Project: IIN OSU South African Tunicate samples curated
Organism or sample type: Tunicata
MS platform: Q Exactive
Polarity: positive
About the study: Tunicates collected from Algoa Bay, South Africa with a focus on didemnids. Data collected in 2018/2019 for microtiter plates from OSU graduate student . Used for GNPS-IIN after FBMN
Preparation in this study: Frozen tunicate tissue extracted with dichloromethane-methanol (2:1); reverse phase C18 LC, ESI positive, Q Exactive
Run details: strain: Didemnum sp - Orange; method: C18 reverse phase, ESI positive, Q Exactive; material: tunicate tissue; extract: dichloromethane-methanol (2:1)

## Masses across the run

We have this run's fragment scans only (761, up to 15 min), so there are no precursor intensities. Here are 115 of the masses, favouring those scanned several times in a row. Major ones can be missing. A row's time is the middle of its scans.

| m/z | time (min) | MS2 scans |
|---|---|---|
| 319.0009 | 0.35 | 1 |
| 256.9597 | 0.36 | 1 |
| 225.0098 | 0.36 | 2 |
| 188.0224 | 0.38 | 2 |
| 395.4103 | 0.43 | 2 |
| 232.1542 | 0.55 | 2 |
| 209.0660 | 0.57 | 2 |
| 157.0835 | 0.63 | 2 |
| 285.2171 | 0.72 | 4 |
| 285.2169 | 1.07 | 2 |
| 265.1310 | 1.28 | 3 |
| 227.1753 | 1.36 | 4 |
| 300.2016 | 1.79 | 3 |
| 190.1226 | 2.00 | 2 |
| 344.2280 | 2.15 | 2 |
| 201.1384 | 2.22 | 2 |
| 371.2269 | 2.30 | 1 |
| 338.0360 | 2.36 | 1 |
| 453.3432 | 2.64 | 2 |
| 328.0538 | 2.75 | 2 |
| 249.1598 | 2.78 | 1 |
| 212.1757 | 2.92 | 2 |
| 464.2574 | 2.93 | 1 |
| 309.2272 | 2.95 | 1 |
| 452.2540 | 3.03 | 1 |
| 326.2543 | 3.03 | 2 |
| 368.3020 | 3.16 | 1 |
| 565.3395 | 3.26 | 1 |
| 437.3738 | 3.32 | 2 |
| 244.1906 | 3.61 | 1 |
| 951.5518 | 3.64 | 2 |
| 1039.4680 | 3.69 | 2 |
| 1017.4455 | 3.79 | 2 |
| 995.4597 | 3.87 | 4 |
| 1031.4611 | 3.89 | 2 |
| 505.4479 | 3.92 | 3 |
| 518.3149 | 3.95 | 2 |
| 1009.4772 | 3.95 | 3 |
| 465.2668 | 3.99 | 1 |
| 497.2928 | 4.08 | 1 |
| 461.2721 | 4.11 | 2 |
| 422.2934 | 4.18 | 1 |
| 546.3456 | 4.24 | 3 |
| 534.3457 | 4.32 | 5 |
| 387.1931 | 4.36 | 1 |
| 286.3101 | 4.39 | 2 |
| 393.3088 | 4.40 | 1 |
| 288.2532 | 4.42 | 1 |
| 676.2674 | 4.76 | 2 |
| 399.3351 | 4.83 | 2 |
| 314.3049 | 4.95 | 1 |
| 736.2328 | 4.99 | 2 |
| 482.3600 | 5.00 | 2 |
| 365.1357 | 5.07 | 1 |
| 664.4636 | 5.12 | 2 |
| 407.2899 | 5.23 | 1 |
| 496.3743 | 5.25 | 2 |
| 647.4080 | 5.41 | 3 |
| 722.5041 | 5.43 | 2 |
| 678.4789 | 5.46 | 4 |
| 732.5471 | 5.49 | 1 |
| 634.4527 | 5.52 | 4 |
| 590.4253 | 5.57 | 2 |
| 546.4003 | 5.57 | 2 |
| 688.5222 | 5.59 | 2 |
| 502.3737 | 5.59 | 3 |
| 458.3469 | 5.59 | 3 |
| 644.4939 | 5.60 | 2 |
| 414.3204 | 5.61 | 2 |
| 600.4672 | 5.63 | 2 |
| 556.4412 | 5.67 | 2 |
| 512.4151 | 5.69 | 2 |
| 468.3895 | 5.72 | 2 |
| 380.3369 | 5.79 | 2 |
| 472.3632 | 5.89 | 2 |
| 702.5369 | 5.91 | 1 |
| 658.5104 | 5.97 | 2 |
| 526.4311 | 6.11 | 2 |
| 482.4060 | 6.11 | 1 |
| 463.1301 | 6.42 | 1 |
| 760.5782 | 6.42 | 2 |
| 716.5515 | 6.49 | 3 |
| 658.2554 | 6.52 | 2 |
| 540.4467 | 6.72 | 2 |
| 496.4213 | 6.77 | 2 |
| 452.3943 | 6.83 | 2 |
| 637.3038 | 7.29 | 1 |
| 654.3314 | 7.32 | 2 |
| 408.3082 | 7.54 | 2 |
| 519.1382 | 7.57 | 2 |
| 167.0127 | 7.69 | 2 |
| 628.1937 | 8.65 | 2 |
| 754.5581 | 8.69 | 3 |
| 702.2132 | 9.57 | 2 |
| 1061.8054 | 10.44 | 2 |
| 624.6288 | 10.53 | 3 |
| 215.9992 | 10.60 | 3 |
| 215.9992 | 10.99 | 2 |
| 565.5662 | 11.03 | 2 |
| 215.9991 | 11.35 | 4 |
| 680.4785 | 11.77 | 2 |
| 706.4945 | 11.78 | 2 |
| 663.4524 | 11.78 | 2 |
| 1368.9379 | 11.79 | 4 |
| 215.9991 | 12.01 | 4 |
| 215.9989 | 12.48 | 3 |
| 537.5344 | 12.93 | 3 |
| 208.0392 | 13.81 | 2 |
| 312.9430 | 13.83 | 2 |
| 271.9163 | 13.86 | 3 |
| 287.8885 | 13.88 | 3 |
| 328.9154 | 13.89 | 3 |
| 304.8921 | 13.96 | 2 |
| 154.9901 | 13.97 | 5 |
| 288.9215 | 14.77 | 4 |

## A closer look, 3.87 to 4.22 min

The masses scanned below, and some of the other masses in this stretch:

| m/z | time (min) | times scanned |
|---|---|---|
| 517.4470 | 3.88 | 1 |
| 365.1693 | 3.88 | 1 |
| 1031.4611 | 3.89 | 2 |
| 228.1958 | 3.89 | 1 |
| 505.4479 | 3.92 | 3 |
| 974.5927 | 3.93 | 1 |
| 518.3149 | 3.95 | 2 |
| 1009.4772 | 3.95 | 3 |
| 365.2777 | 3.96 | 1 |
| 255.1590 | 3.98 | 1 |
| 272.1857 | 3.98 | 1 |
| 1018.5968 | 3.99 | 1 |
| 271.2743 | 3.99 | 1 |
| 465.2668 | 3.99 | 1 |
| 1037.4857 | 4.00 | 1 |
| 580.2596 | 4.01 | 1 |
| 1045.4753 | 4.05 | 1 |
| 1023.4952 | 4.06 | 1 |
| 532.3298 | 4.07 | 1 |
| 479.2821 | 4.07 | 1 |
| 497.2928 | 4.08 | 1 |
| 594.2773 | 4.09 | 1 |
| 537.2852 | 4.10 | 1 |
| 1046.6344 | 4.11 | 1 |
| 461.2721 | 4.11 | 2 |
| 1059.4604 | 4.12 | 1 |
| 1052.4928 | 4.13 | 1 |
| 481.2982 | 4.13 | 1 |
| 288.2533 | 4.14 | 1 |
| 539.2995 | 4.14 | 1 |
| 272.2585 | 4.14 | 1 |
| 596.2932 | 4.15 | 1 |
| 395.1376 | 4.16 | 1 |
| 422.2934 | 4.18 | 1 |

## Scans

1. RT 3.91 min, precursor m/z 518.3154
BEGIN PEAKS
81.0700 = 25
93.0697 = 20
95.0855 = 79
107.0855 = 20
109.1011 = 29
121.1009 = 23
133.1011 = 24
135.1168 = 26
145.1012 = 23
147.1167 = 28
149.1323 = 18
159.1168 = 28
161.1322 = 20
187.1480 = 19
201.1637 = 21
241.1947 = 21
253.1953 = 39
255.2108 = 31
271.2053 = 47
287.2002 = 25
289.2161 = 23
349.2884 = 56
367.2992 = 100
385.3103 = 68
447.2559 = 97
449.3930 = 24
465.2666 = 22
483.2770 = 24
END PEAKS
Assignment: Neutral losses: H2O + NH3 to 483.2770. By mass alone: 161.1322 C12H17+, 159.1168 C12H15+, 149.1323 C11H17+, 147.1167 C11H15+, 145.1012 C11H13+, 135.1168 C10H15+, 133.1011 C10H13+, 121.1009 C9H13+, 109.1011 C8H13+, 107.0855 C8H11+, 95.0855 C7H11+, 93.0697 C7H9+, 81.0700 C6H9+. Formula: undetermined. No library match.

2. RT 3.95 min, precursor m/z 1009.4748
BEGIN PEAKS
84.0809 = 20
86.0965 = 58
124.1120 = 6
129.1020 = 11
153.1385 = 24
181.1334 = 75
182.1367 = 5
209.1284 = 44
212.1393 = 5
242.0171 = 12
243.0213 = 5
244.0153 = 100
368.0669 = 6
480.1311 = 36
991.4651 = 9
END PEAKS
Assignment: By mass alone: 153.1385 C9H17N2+, 129.1020 C6H13N2O+, 124.1120 C8H14N+, 86.0965 C5H12N+, 84.0809 C5H10N+. Commonly read as 86.0965 (leucine or isoleucine immonium), 84.0809 (lysine or pipecolate immonium), though other structures fit. Formula: undetermined. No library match.

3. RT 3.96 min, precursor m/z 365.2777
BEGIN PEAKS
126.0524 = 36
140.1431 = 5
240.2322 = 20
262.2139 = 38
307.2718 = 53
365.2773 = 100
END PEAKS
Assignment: [M+Na]+ of C19H38N2O3: Lauramidopropyl betaine, CCCCCCCCCCCC(=O)NCCC[N+](C)(C)CC(=O)[O-], or an isomer much like it. Class: Carboxylic acids and derivatives.
Assigned peaks: m/z 126.0524 C4H9NNaO2+ | m/z 140.1431 C9H18N+ | m/z 240.2322 C15H30NO+ | m/z 262.2139 C15H29NNaO+ | m/z 307.2718 C17H36N2NaO+ | m/z 365.2773 C19H38N2NaO3+ precursor

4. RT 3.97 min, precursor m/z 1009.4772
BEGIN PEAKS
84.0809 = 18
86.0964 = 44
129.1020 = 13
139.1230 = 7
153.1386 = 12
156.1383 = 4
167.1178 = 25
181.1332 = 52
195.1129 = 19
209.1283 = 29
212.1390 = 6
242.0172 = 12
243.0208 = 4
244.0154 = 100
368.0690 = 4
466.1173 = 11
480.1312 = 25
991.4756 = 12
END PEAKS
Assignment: By mass alone: 167.1178 C9H15N2O+, 153.1386 C9H17N2+, 139.1230 C8H15N2+, 129.1020 C6H13N2O+, 86.0964 C5H12N+, 84.0809 C5H10N+. Commonly read as 86.0964 (leucine or isoleucine immonium), 84.0809 (lysine or pipecolate immonium), though other structures fit. Formula: undetermined. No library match.

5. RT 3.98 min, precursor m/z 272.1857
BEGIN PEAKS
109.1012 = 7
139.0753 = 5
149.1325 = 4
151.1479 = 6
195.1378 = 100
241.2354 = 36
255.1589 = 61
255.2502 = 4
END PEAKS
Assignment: C14H26NO4+; most likely C14H22O4 as [M+NH4]+. No structure assigned.
Assigned peaks: m/z 109.1012 C8H13+ | m/z 139.0753 C8H11O2+ | m/z 149.1325 C11H17+ | m/z 151.1479 C11H19+ | m/z 195.1378 C12H19O2+ | m/z 255.1589 C14H23O4+

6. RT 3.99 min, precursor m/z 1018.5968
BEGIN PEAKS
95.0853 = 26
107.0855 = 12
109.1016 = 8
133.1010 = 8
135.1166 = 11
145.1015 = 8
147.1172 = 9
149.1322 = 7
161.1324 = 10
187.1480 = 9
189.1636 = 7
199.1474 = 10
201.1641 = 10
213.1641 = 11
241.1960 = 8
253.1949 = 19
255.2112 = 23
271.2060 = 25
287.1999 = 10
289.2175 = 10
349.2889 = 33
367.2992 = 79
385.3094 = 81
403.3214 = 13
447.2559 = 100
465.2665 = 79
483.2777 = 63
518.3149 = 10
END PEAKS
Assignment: By mass alone: 161.1324 C12H17+, 149.1322 C11H17+, 147.1172 C11H15+, 145.1015 C11H13+, 135.1166 C10H15+, 133.1010 C10H13+, 109.1016 C8H13+, 107.0855 C8H11+, 95.0853 C7H11+. Formula: undetermined. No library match.

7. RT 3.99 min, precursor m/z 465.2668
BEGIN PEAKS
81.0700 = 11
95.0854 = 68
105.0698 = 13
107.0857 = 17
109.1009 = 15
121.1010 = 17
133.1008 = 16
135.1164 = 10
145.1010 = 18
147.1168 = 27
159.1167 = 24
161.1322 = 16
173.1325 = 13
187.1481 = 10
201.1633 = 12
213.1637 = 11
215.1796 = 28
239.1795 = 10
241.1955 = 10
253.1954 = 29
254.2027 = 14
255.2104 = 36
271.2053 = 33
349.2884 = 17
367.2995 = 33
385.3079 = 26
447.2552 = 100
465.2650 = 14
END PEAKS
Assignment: Neutral losses: H2O to 447.2552. Formula candidates: C26H41O5S+, score 0.56. If C26H41O5S+: fragment formulas: 447.2552 C26H39O4S+, 367.2995 C26H39O+, 271.2053 C19H27O+, 255.2104 C19H27+, 253.1954 C19H25+, 241.1955 C18H25+, 239.1795 C18H23+, 215.1796 C16H23+, 213.1637 C16H21+, 201.1633 C15H21+, 187.1481 C14H19+, 173.1325 C13H17+, 161.1322 C12H17+, 159.1167 C12H15+, 147.1168 C11H15+, 145.1010 C11H13+, 135.1164 C10H15+, 133.1008 C10H13+, 121.1010 C9H13+, 109.1009 C8H13+, 107.0857 C8H11+, 105.0698 C8H9+, 95.0854 C7H11+, 81.0700 C6H9+. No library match. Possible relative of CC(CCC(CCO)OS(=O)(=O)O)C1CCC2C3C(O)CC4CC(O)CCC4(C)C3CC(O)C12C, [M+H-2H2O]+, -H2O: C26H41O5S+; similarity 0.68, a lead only.

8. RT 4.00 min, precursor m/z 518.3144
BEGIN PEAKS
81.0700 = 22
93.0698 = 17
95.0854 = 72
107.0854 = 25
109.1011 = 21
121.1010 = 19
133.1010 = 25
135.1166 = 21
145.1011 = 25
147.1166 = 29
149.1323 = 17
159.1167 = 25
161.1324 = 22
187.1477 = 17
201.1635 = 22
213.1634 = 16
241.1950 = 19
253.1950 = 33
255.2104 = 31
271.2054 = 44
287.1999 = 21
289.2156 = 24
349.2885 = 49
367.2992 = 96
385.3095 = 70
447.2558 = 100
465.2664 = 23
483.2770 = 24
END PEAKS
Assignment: Neutral losses: H2O + NH3 to 483.2770. By mass alone: 161.1324 C12H17+, 159.1167 C12H15+, 149.1323 C11H17+, 147.1166 C11H15+, 145.1011 C11H13+, 135.1166 C10H15+, 133.1010 C10H13+, 121.1010 C9H13+, 109.1011 C8H13+, 107.0854 C8H11+, 95.0854 C7H11+, 93.0698 C7H9+, 81.0700 C6H9+. Formula: undetermined. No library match.

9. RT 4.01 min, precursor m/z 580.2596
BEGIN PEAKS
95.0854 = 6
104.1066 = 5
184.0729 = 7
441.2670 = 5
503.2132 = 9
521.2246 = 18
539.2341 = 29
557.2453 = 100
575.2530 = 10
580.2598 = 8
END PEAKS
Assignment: By mass alone: 104.1066 C5H14NO+, 95.0854 C7H11+. Formula: undetermined. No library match.

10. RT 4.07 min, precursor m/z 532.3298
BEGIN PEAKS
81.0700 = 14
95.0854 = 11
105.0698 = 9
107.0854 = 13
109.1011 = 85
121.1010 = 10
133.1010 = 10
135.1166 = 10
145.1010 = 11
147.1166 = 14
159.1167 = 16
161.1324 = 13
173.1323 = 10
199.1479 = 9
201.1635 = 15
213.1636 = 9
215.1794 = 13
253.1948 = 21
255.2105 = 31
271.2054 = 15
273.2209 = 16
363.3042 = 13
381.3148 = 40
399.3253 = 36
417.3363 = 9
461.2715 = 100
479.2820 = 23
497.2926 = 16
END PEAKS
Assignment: C27H50NO7S+; most likely C27H46O7S as [M+NH4]+. No structure assigned. Class: Steroids and steroid derivatives.
Assigned peaks: m/z 81.0700 C6H9+ | m/z 95.0854 C7H11+ | m/z 105.0698 C8H9+ | m/z 107.0854 C8H11+ | m/z 109.1011 C8H13+ | m/z 121.1010 C9H13+ | m/z 133.1010 C10H13+ | m/z 135.1166 C10H15+ | m/z 145.1010 C11H13+ | m/z 147.1166 C11H15+ | m/z 159.1167 C12H15+ | m/z 161.1324 C12H17+ | m/z 173.1323 C13H17+ | m/z 199.1479 C15H19+ | m/z 201.1635 C15H21+ | m/z 213.1636 C16H21+ | m/z 215.1794 C16H23+ | m/z 253.1948 C19H25+ | m/z 255.2105 C19H27+ | m/z 271.2054 C19H27O+ | m/z 273.2209 C19H29O+ | m/z 461.2715 C27H41O4S+ | m/z 479.2820 C27H43O5S+ | m/z 497.2926 C27H45O6S+

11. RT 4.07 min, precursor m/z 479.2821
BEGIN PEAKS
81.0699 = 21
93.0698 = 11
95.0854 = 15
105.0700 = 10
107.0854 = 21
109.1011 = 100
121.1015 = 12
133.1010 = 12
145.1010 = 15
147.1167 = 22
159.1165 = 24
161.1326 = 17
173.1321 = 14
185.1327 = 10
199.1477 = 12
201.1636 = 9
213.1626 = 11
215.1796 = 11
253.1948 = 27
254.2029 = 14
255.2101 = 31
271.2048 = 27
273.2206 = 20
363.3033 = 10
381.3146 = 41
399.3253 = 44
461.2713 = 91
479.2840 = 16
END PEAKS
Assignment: Comes out with scan 10, and the two masses fit one molecule, C27H46O7S, as [M+NH4]+ there and [M+H-2H2O]+ here. That would make the ion C27H43O5S+.
Assigned peaks: m/z 81.0699 C6H9+ | m/z 93.0698 C7H9+ | m/z 95.0854 C7H11+ | m/z 105.0700 C8H9+ | m/z 107.0854 C8H11+ | m/z 109.1011 C8H13+ | m/z 121.1015 C9H13+ | m/z 133.1010 C10H13+ | m/z 145.1010 C11H13+ | m/z 147.1167 C11H15+ | m/z 159.1165 C12H15+ | m/z 161.1326 C12H17+ | m/z 173.1321 C13H17+ | m/z 185.1327 C14H17+ | m/z 199.1477 C15H19+ | m/z 201.1636 C15H21+ | m/z 213.1626 C16H21+ | m/z 215.1796 C16H23+ | m/z 253.1948 C19H25+ | m/z 254.2029 C19H26+• | m/z 255.2101 C19H27+ | m/z 271.2048 C19H27O+ | m/z 273.2206 C19H29O+ | m/z 381.3146 C27H41O+ | m/z 399.3253 C27H43O2+ | m/z 461.2713 C27H41O4S+ | m/z 479.2840 C27H43O5S+ precursor

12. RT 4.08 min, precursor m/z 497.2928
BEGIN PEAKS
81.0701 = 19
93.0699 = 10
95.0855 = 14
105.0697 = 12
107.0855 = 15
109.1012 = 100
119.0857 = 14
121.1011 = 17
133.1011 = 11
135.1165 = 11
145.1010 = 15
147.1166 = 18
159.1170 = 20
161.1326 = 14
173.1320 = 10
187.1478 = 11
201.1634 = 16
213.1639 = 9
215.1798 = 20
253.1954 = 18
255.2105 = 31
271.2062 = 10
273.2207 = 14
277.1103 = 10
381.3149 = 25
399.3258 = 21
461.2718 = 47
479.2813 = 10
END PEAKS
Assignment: Appears at about the same time as scan 10, and together they fit one molecule, C27H46O7S, as [M+NH4]+ there and [M+H-H2O]+ here. Going by this scan only: Neutral losses: H2O to 479.2813, 2 H2O to 461.2718. Formula candidates: C27H45O6S+, score 0.65. If C27H45O6S+: fragment formulas: 479.2813 C27H43O5S+, 461.2718 C27H41O4S+, 399.3258 C27H43O2+, 277.1103 C12H21O5S+, 273.2207 C19H29O+, 271.2062 C19H27O+, 255.2105 C19H27+, 253.1954 C19H25+, 215.1798 C16H23+, 213.1639 C16H21+, 201.1634 C15H21+, 187.1478 C14H19+, 173.1320 C13H17+, 161.1326 C12H17+, 159.1170 C12H15+, 147.1166 C11H15+, 145.1010 C11H13+, 135.1165 C10H15+, 133.1011 C10H13+, 121.1011 C9H13+, 119.0857 C9H11+, 109.1012 C8H13+, 107.0855 C8H11+, 105.0697 C8H9+, 95.0855 C7H11+, 93.0699 C7H9+, 81.0701 C6H9+. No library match.

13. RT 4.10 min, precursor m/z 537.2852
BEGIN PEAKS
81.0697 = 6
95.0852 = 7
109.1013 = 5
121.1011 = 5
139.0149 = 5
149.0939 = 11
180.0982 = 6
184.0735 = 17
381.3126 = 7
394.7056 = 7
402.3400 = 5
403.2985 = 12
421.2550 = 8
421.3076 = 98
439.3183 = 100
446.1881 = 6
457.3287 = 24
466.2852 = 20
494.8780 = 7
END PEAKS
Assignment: Elutes with scan 10, and the two masses fit one molecule, C27H46O7S, as [M+NH4]+ there and [M+Na]+ here. So this ion is probably C27H46NaO7S+.
Assigned peaks: m/z 81.0697 C6H9+ | m/z 95.0852 C7H11+ | m/z 109.1013 C8H13+ | m/z 121.1011 C9H13+ | m/z 149.0939 C8H14NaO+ | m/z 381.3126 C25H42NaO+ | m/z 421.2550 C22H38NaO6+ | m/z 439.3183 C27H44NaO3+ | m/z 457.3287 C27H46NaO4+

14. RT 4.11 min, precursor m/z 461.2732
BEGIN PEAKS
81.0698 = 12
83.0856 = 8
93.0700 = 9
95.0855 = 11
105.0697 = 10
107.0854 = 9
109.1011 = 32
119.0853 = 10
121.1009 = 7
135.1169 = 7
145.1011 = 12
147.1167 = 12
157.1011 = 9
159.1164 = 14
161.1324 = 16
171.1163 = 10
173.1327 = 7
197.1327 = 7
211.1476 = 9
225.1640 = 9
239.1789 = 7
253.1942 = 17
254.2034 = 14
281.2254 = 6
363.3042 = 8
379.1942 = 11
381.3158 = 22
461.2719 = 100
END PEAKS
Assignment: Neutral losses: SO3 to 381.3158. By mass alone: 173.1327 C13H17+, 171.1163 C13H15+, 161.1324 C12H17+, 159.1164 C12H15+, 157.1011 C12H13+, 147.1167 C11H15+, 145.1011 C11H13+, 135.1169 C10H15+, 121.1009 C9H13+, 119.0853 C9H11+, 109.1011 C8H13+, 107.0854 C8H11+, 105.0697 C8H9+, 95.0855 C7H11+, 93.0700 C7H9+, 83.0856 C6H11+, 81.0698 C6H9+. Formula: undetermined. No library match.

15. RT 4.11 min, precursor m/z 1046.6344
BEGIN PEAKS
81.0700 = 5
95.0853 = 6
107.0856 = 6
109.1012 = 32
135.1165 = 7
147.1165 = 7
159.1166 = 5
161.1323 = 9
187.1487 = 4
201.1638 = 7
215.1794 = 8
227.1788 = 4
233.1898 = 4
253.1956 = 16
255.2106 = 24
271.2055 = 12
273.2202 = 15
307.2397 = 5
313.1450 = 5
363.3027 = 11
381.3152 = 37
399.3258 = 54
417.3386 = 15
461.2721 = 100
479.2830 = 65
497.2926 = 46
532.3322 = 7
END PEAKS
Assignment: By mass alone: 161.1323 C12H17+, 159.1166 C12H15+, 147.1165 C11H15+, 135.1165 C10H15+, 109.1012 C8H13+, 107.0856 C8H11+, 95.0853 C7H11+. Formula: undetermined. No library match.

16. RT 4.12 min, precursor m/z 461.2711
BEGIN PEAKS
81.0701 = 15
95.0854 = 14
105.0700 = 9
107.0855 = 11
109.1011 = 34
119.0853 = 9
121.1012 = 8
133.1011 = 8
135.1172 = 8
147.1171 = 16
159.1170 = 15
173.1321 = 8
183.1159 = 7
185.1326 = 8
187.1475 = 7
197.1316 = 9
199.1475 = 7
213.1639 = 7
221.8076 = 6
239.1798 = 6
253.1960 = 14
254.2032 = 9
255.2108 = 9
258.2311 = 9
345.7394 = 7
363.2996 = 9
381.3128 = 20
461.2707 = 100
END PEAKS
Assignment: Best ion formula, uncertain: C27H41O4S+.
Assigned peaks: m/z 81.0701 C6H9+ | m/z 95.0854 C7H11+ | m/z 105.0700 C8H9+ | m/z 107.0855 C8H11+ | m/z 109.1011 C8H13+ | m/z 119.0853 C9H11+ | m/z 121.1012 C9H13+ | m/z 133.1011 C10H13+ | m/z 135.1172 C10H15+ | m/z 147.1171 C11H15+ | m/z 159.1170 C12H15+ | m/z 173.1321 C13H17+ | m/z 183.1159 C14H15+ | m/z 185.1326 C14H17+ | m/z 187.1475 C14H19+ | m/z 197.1316 C15H17+ | m/z 199.1475 C15H19+ | m/z 213.1639 C16H21+ | m/z 239.1798 C18H23+ | m/z 254.2032 C19H26+• | m/z 255.2108 C19H27+ | m/z 461.2707 C27H41O4S+ precursor

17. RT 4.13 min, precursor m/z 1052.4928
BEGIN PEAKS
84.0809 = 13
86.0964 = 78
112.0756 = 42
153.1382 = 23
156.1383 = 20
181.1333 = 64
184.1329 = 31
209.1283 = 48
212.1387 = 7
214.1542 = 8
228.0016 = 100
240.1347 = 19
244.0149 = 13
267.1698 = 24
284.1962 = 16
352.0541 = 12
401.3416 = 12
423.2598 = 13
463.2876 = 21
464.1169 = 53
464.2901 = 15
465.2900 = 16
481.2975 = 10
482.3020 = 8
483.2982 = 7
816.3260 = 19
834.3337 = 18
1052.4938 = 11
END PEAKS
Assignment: By mass alone: 156.1383 C9H18NO+, 153.1382 C9H17N2+, 112.0756 C6H10NO+, 86.0964 C5H12N+, 84.0809 C5H10N+. Formula: undetermined. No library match.

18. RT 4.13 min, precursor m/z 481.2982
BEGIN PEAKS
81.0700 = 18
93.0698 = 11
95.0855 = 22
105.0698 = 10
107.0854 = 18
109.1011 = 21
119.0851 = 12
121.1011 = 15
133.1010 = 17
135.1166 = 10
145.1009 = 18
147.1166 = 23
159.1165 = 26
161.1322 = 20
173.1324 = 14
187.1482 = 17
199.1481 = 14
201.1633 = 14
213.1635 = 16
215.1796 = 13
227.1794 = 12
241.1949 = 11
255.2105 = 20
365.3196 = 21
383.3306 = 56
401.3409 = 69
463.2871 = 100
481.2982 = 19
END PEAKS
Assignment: The ion is C27H45O5S+. Class: Steroids and steroid derivatives.
Assigned peaks: m/z 81.0700 C6H9+ | m/z 93.0698 C7H9+ | m/z 95.0855 C7H11+ | m/z 105.0698 C8H9+ | m/z 107.0854 C8H11+ | m/z 109.1011 C8H13+ | m/z 119.0851 C9H11+ | m/z 121.1011 C9H13+ | m/z 133.1010 C10H13+ | m/z 135.1166 C10H15+ | m/z 145.1009 C11H13+ | m/z 147.1166 C11H15+ | m/z 159.1165 C12H15+ | m/z 161.1322 C12H17+ | m/z 173.1324 C13H17+ | m/z 187.1482 C14H19+ | m/z 199.1481 C15H19+ | m/z 201.1633 C15H21+ | m/z 213.1635 C16H21+ | m/z 215.1796 C16H23+ | m/z 227.1794 C17H23+ | m/z 241.1949 C18H25+ | m/z 255.2105 C19H27+ | m/z 383.3306 C27H43O+ | m/z 401.3409 C27H45O2+ | m/z 463.2871 C27H43O4S+ | m/z 481.2982 C27H45O5S+ precursor

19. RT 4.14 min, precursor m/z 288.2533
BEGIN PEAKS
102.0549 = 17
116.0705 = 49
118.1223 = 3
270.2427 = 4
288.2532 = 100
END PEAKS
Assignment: [M+H]+ of C16H33NO3; a weak lead is 2-(dodecylamino)-3-hydroxybutanoic acid, CCCCCCCCCCCCNC(C(=O)O)C(C)O or something close to it.
Assigned peaks: m/z 102.0549 C4H8NO2+ | m/z 116.0705 C5H10NO2+ | m/z 118.1223 C6H16NO+ | m/z 270.2427 C16H32NO2+ | m/z 288.2532 C16H34NO3+ precursor

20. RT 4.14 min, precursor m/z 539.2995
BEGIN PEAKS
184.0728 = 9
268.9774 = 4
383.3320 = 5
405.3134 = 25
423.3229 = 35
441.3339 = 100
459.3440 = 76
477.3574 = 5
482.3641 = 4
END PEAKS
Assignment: C27H48NaO7S+; most likely C27H48O7S as [M+Na]+. No structure assigned. Class: Steroids and steroid derivatives.
Assigned peaks: m/z 441.3339 C27H46NaO3+ | m/z 459.3440 C27H48NaO4+

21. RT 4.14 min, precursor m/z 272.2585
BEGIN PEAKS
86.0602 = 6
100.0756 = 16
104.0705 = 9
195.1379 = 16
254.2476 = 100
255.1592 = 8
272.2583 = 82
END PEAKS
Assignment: C16H34NO2+; most likely C16H33NO2 as [M+H]+. No structure assigned.
Assigned peaks: m/z 86.0602 C4H8NO+ | m/z 100.0756 C5H10NO+ | m/z 104.0705 C4H10NO2+ | m/z 254.2476 C16H32NO+ | m/z 272.2583 C16H34NO2+ precursor
Chance of each structure for C16H33NO2 [M+H]+: 11% CCCCCCCCCCCCN1CCOC(O)C1 (in silico) | 89% not listed

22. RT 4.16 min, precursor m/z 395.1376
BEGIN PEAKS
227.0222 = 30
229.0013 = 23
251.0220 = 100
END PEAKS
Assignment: Formula candidates: C16H27O9S+, score 0.17. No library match.

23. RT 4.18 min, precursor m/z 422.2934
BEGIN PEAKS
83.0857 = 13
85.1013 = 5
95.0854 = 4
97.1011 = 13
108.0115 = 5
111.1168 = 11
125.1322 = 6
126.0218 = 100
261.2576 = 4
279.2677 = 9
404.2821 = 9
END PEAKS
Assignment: C21H44NO5S+; most likely C21H43NO5S as [M+H]+. No structure assigned.
Assigned peaks: m/z 83.0857 C6H11+ | m/z 85.1013 C6H13+ | m/z 95.0854 C7H11+ | m/z 97.1011 C7H13+ | m/z 108.0115 C2H6NO2S+ | m/z 111.1168 C8H15+ | m/z 125.1322 C9H17+ | m/z 126.0218 C2H8NO3S+ | m/z 261.2576 C19H33+ | m/z 279.2677 C19H35O+ | m/z 404.2821 C21H42NO4S+

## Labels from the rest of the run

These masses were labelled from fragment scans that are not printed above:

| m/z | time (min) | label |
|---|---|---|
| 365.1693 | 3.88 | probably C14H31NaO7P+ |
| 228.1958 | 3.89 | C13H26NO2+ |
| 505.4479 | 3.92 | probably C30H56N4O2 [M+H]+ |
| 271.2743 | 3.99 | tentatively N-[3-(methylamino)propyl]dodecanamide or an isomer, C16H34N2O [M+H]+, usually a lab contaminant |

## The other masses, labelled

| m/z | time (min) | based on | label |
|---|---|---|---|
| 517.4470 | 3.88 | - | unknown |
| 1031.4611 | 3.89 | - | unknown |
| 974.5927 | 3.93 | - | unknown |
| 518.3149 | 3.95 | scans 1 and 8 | unknown |
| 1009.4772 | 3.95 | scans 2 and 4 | unknown |
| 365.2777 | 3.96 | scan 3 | Lauramidopropyl betaine or an isomer, C19H38N2O3 [M+Na]+, usually a lab contaminant |
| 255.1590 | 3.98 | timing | probably [M+H]+ of the molecule that gives 272.1857 (C14H22O4) |
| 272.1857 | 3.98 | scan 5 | probably C14H22O4 [M+NH4]+ |
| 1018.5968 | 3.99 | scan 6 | unknown |
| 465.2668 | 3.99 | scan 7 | unknown |
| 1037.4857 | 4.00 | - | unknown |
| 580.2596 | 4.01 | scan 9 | unknown |
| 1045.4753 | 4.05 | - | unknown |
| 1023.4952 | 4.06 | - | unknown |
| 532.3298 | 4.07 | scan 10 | probably C27H46O7S [M+NH4]+ |
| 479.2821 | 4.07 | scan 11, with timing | probably [M+H-2H2O]+ of the molecule that gives 532.3298 (C27H46O7S) |
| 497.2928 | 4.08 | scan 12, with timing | probably [M+H-H2O]+ of the molecule that gives 532.3298 (C27H46O7S) |
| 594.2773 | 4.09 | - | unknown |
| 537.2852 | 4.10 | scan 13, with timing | probably [M+Na]+ of the molecule that gives 532.3298 (C27H46O7S) |
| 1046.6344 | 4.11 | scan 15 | unknown |
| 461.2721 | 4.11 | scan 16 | tentatively C27H41O4S+ |
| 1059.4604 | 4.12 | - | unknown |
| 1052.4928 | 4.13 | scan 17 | unknown |
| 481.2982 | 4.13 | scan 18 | C27H45O5S+ |
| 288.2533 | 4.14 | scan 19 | tentatively 2-(dodecylamino)-3-hydroxybutanoic acid or an isomer, C16H33NO3 [M+H]+ |
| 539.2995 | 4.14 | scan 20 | probably C27H48O7S [M+Na]+ |
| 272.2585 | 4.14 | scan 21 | probably C16H33NO2 [M+H]+ |
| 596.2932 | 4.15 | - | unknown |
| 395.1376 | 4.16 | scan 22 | unknown |
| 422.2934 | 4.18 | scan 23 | probably C21H43NO5S [M+H]+ |

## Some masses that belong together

- At 3.98 min, 2 masses probably come from one molecule, C14H22O4: 272.1857 [M+NH4]+ and 255.1590 [M+H]+.
- At 4.07 min, 4 masses probably come from one molecule, C27H46O7S: 532.3298 [M+NH4]+, 537.2852 [M+Na]+, 497.2928 [M+H-H2O]+ and 479.2821 [M+H-2H2O]+.